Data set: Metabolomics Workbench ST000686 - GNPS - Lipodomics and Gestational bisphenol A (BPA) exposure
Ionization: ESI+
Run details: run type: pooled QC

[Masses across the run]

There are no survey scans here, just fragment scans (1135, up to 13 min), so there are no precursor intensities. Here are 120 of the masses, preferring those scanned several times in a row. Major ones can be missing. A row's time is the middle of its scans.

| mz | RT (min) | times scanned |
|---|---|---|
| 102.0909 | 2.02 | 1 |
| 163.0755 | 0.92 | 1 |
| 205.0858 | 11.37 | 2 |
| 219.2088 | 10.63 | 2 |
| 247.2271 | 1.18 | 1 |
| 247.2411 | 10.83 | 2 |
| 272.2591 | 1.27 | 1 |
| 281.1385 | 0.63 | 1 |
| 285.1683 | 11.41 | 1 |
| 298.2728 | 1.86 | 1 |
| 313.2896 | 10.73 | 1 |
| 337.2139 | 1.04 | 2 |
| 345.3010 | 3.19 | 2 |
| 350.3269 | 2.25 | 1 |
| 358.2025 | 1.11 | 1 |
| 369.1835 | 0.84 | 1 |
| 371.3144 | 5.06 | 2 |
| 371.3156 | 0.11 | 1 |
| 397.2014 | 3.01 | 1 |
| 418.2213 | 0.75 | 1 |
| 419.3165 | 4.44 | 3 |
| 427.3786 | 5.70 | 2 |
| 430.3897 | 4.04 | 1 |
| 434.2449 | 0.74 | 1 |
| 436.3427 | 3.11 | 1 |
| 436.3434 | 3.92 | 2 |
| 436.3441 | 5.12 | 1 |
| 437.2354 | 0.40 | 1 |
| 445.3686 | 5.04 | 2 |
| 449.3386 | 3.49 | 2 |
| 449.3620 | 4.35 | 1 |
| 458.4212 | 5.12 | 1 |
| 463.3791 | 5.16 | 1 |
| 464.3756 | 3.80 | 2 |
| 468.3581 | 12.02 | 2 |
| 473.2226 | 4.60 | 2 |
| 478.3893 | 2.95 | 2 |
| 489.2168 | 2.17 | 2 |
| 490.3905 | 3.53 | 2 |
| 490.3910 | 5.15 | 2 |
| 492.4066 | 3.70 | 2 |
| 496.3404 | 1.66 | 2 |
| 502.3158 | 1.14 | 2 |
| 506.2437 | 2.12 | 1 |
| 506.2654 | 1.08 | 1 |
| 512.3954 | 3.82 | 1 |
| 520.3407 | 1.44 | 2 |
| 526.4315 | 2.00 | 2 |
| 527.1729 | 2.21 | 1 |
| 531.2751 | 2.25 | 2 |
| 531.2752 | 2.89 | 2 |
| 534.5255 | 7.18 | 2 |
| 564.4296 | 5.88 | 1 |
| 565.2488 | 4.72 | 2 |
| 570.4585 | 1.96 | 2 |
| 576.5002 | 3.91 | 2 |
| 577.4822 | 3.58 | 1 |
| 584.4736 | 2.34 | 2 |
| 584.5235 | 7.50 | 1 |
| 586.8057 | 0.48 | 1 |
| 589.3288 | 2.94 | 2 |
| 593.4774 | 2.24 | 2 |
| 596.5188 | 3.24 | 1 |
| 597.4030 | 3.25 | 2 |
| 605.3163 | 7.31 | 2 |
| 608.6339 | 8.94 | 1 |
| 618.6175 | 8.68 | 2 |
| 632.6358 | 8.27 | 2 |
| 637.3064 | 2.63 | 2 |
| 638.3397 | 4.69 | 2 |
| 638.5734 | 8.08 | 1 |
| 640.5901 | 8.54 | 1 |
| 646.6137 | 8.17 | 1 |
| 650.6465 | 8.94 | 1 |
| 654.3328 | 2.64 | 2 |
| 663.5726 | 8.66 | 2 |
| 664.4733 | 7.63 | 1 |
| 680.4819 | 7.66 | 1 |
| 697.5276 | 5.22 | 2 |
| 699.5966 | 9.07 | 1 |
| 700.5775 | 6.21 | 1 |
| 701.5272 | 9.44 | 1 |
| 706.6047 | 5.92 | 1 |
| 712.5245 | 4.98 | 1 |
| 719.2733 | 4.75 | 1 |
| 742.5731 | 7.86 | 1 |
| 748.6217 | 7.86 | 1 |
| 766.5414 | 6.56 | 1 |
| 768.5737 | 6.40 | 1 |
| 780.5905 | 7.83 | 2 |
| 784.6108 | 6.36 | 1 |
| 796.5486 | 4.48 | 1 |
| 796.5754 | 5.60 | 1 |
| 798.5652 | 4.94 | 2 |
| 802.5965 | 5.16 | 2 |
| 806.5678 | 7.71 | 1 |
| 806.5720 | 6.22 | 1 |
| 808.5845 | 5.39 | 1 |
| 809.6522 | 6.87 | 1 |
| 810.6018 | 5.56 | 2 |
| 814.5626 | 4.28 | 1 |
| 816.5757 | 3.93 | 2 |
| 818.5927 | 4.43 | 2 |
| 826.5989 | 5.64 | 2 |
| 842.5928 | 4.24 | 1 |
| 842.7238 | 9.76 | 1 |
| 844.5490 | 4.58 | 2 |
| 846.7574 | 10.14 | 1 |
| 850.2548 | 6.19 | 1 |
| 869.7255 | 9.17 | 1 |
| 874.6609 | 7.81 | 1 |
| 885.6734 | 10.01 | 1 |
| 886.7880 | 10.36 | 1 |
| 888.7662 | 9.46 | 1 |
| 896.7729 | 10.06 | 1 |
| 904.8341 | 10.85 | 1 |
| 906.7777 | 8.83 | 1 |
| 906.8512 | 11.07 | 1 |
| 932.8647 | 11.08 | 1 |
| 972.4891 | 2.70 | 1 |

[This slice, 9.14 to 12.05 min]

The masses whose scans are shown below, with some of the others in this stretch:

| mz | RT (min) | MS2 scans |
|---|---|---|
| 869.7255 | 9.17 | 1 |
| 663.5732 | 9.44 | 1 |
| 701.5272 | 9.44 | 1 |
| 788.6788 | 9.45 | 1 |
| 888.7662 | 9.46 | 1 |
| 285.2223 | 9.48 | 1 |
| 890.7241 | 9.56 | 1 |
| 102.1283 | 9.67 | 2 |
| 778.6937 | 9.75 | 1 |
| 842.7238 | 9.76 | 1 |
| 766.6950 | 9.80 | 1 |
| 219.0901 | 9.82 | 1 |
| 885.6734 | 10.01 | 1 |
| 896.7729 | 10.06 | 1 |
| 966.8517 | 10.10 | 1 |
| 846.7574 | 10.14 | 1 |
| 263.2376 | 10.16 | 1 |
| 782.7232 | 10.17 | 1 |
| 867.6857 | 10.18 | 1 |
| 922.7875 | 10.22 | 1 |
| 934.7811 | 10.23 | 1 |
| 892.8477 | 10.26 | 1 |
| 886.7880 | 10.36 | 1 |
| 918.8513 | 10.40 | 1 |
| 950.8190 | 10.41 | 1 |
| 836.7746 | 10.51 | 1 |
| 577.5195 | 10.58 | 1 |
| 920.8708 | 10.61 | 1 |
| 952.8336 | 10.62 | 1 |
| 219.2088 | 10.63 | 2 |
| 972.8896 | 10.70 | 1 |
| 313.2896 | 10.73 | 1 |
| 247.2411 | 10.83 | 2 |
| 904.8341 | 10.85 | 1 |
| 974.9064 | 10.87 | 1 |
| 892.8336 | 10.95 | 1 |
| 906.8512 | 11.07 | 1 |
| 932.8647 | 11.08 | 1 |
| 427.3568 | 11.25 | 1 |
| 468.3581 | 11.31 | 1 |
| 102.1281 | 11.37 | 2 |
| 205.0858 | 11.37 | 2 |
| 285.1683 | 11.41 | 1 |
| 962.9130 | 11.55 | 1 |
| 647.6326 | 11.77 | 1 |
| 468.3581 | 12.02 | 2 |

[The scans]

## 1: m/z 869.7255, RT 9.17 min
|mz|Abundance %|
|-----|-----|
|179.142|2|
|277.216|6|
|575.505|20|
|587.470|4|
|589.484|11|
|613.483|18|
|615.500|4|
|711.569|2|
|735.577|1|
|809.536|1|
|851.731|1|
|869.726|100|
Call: Best ion formula, uncertain: C55H97O7+.
Assigned peaks:
- 179.142 C12H19O+
- 277.216 C18H29O2+
- 575.505 C37H67O4+
- 587.470 C37H63O5+
- 589.484 C37H65O5+
- 613.483 C39H65O5+
- 615.500 C39H67O5+
- 869.726 precursor

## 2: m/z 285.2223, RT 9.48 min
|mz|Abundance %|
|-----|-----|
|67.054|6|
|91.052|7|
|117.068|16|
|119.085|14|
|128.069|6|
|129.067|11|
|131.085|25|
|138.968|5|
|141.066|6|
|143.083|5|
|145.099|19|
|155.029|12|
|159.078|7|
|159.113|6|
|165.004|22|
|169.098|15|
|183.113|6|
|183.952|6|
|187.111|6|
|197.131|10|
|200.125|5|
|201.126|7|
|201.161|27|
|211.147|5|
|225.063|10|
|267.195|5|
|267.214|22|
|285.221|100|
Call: Ion formula C20H29O+; adduct and structure open.

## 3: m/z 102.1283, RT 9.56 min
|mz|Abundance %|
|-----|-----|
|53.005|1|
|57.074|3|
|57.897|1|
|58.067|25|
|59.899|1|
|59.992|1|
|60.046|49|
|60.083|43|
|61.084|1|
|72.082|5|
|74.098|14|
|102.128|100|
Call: Best ion formula, uncertain: C6H16N+. Much of the strong signal is not assigned to this ion.

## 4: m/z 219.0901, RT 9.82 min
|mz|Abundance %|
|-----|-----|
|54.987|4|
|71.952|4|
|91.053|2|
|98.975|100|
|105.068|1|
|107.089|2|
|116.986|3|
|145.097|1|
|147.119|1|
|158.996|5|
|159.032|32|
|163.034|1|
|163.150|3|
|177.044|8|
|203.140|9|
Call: Likely metal adduct ion.

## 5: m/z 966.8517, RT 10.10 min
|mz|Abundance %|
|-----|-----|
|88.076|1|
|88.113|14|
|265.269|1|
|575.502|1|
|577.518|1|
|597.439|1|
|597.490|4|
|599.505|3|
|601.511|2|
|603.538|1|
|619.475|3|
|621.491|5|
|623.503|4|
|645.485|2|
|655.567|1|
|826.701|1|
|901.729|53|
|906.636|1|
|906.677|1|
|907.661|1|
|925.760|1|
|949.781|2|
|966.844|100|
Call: Best ion formula, uncertain: C62H112NO6+. A better scan would help confirm this.

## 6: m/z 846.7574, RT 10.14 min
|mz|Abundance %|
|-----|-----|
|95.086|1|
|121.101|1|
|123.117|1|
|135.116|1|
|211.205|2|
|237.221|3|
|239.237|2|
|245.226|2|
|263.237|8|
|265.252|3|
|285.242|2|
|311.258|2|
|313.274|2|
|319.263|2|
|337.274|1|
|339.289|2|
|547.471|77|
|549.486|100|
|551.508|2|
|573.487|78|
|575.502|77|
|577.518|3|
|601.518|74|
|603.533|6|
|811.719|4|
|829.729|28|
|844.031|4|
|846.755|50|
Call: triacylglycerol; TG 50:3; C53H96O6; [M+NH4]+.
Assigned peaks:
- 263.237 C18H31O+
- 547.471 C35H63O4+
- 549.486 C35H65O4+
- 573.487 C37H65O4+
- 575.502 C37H67O4+
- 601.518 C39H69O4+
- 603.533 C39H71O4+
- 811.719 C53H95O5+ (H2O + NH3 lost)
- 829.729 C53H97O6+ (NH3 lost)
- 846.755 precursor

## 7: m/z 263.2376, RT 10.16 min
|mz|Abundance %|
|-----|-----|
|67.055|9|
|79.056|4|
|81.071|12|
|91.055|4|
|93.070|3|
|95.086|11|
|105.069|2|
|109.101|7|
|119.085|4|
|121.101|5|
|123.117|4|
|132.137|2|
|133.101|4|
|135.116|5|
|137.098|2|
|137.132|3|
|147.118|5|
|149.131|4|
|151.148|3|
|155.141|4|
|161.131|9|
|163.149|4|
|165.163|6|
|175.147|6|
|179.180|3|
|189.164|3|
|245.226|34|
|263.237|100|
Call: Ion formula C18H31O+; adduct and structure open.
Assigned peaks:
- 67.055 C5H7+
- 81.071 C6H9+
- 91.055 C7H7+
- 93.070 C7H9+
- 95.086 C7H11+
- 105.069 C8H9+
- 109.101 C8H13+
- 119.085 C9H11+
- 121.101 C9H13+
- 123.117 C9H15+
- 133.101 C10H13+
- 135.116 C10H15+
- 137.132 C10H17+
- 147.118 C11H15+
- 151.148 C11H19+
- 155.141 C10H19O+
- 161.131 C12H17+
- 163.149 C12H19+
- 165.163 C12H21+ (C6H10O lost)
- 175.147 C13H19+ (C5H12O lost)
- 179.180 C13H23+ (C5H8O lost)
- 189.164 C14H21+ (C4H10O lost)
- 245.226 C18H29+ (H2O lost)
- 263.237 precursor

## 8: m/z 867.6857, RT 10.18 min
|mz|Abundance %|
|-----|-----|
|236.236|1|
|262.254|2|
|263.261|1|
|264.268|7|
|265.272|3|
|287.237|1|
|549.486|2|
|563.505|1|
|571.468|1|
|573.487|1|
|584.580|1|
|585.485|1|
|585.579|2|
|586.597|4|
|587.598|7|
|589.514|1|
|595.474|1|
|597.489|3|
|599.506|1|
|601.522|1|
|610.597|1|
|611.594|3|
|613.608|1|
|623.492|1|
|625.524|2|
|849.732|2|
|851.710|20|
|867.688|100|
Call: Appears at about the same time as scan 6, and the two masses fit one molecule, C53H96O6, as [M+NH4]+ there and [M+K]+ here. The ion is then C53H96KO6+.

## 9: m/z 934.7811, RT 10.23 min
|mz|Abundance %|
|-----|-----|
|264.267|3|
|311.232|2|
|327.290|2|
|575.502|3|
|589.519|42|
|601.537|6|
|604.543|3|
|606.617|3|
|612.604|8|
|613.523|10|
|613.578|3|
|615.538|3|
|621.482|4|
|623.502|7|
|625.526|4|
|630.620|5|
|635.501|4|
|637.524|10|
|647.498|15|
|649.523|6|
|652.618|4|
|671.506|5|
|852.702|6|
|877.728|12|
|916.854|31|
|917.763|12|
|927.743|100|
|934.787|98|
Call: Ion formula C60H104NO6+; adduct and structure open.

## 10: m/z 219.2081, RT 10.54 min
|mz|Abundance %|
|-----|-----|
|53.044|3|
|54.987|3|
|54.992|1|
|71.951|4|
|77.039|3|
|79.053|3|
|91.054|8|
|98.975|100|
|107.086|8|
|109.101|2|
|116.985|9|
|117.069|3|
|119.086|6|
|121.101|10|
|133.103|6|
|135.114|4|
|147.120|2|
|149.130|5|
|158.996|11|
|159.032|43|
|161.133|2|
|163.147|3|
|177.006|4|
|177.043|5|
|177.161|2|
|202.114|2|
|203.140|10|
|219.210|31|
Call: Formula: undetermined. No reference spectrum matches.

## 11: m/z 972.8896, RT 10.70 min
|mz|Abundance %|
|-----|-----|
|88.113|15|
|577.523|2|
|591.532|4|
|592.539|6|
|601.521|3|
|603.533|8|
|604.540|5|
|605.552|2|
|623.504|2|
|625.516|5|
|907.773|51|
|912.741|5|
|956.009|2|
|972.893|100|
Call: Ion formula C62H118NO6+; adduct and structure open. A better scan would help confirm this.

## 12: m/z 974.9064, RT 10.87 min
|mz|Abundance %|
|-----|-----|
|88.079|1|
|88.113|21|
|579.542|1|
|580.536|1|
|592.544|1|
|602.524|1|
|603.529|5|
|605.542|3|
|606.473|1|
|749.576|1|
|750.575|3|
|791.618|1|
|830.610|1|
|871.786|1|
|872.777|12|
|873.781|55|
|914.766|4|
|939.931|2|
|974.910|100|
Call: Best ion formula, uncertain: C62H120NO6+. A better scan would help confirm this.

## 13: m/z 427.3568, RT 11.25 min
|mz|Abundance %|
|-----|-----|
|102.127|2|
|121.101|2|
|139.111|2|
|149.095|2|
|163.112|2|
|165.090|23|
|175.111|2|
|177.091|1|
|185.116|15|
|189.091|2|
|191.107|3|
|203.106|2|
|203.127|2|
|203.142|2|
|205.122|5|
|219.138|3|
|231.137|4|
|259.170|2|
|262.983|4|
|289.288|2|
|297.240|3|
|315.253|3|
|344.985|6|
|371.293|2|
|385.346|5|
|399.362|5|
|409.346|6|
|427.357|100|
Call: Best ion formula, uncertain: C29H47O2+.
Assigned peaks:
- 121.101 C9H13+
- 139.111 C9H15O+
- 149.095 C10H13O+
- 163.112 C11H15O+
- 165.090 C10H13O2+
- 175.111 C12H15O+
- 177.091 C11H13O2+
- 189.091 C12H13O2+
- 191.107 C12H15O2+
- 203.106 C13H15O2+
- 203.142 C14H19O+
- 205.122 C13H17O2+
- 219.138 C14H19O2+
- 231.137 C15H19O2+
- 259.170 C17H23O2+
- 289.288 C21H37+
- 371.293 C25H39O2+ (C4H8 lost)
- 385.346 C27H45O+ (C2H2O lost)
- 399.362 C28H47O+ (CO lost)
- 409.346 C29H45O+ (H2O lost)
- 427.357 precursor
Structure candidates, most likely first:
- CC(C)=CCCC(C)=CCCC(C)CCCC1(C)CCc2c(C)c(O)c(C)c(C)c2O1 as [M+H]+: 0.41
- C=CC(C(C)CCC=C(C)CCCC(C)C)C1(C)CCc2c(C)c(O)c(C)c(C)c2O1 as [M+H]+: 0.08
- CC(=CC(=O)c1c(C)c(O)c(C)c(C)c1O)CCCC(C)CCCC(C)CCCC(C)C as [M+H-H2O]+: 0.03
- none of these: 0.48

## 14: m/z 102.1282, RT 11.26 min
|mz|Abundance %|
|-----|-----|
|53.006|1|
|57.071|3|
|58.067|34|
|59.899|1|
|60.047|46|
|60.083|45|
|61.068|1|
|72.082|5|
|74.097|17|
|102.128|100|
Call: Best ion formula, uncertain: C6H16N+. Much of the strong signal is not assigned to this ion.

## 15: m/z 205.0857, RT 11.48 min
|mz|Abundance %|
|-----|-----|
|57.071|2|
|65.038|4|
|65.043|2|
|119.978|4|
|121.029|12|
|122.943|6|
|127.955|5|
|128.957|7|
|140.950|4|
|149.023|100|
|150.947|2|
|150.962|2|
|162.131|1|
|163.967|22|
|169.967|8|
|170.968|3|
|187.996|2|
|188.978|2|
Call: Likely Monobutyl phthalate, CCCCOC(=O)c1ccccc1C(=O)O or a close isomer (C12H14O4, [M+H-H2O]+). Likely class: Benzene and substituted derivatives.
Assigned peaks:
- 121.029 C7H5O2+ (C5H8O lost)
- 149.023 C8H5O3+ (C4H8 lost)
Structure candidates for C12H14O4 [M+H-H2O]+, most likely first:
- Monobutyl phthalate, CCCCOC(=O)c1ccccc1C(=O)O: 0.39
- none of these: 0.61

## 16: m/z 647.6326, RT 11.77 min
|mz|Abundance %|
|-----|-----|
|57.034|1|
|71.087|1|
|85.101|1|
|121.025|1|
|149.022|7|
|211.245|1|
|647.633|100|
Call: Fragments with one fitting formula: 85.101 C6H13+, 57.034 C3H5O+. Formula: undetermined. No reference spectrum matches.

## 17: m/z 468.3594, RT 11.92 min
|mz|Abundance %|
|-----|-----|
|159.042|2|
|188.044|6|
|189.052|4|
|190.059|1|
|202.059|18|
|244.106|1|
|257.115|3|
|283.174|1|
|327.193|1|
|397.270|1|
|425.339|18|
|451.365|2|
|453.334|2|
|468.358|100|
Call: Tentative formulas, best first: C29H46N3O2+, score 0.29. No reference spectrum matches.

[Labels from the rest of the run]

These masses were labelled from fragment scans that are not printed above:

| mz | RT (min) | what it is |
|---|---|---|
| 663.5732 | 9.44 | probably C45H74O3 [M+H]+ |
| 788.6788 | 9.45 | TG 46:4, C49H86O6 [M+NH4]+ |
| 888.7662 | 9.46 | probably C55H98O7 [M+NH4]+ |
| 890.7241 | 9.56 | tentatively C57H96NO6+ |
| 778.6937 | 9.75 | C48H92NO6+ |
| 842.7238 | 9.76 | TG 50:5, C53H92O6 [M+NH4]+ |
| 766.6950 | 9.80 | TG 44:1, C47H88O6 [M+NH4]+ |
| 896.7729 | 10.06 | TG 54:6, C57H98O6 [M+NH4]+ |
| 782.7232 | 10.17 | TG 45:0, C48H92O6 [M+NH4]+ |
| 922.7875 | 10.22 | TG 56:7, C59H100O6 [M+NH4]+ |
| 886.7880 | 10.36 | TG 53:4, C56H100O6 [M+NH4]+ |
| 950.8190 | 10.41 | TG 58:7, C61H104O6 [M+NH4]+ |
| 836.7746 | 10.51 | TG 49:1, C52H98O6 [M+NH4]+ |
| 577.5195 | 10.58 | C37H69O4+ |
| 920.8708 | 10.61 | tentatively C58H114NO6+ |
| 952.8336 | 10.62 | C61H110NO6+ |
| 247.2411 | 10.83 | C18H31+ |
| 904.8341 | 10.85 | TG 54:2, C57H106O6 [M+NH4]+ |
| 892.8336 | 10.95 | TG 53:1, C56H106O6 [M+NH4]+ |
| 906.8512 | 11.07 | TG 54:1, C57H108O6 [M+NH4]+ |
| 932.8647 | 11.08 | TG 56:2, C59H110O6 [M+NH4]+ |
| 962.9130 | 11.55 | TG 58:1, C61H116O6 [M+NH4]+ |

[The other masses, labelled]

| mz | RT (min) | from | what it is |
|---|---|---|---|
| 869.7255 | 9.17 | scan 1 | tentatively C55H97O7+ |
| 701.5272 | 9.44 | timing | probably [M+K]+ of the molecule that gives 663.5732 (C45H74O3) |
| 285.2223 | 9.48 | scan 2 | probably C20H29O+ |
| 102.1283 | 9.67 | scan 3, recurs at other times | tentatively C6H16N+ (the spectrum may be mixed) (perhaps background, or a peak's tail) |
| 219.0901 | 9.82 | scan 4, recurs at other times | probably a metal adduct ion (perhaps background, or a peak's tail) |
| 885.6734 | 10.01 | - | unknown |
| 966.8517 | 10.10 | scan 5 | tentatively C62H112NO6+ |
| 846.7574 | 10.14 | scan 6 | TG 50:3, C53H96O6 [M+NH4]+ |
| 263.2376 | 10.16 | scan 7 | C18H31O+ |
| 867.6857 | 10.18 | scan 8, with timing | probably [M+K]+ of the molecule that gives 846.7574 (TG 50:3) |
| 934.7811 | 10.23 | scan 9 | probably C60H104NO6+ |
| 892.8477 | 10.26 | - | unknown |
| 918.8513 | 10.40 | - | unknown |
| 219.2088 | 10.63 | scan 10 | unknown |
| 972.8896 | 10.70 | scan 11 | probably C62H118NO6+ |
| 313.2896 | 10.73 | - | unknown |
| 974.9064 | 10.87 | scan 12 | tentatively C62H120NO6+ |
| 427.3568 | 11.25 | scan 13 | tentatively C29H47O2+ |
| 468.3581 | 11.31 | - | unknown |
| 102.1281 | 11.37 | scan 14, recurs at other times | tentatively C6H16N+ (the spectrum may be mixed) (perhaps background, or a peak's tail) |
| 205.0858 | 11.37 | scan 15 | likely Monobutyl phthalate or an isomer, C12H14O4 [M+H-H2O]+, usually a lab contaminant |
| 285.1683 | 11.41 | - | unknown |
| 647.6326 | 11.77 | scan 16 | unknown |
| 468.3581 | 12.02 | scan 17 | unknown |

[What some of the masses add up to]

- At 9.44 min, 2 masses probably come from one molecule, C45H74O3: 663.5732 [M+H]+ and 701.5272 [M+K]+.
- At 10.14 min, 2 masses probably come from one molecule, TG 50:3 (C53H96O6): 846.7574 [M+NH4]+ and 867.6857 [M+K]+.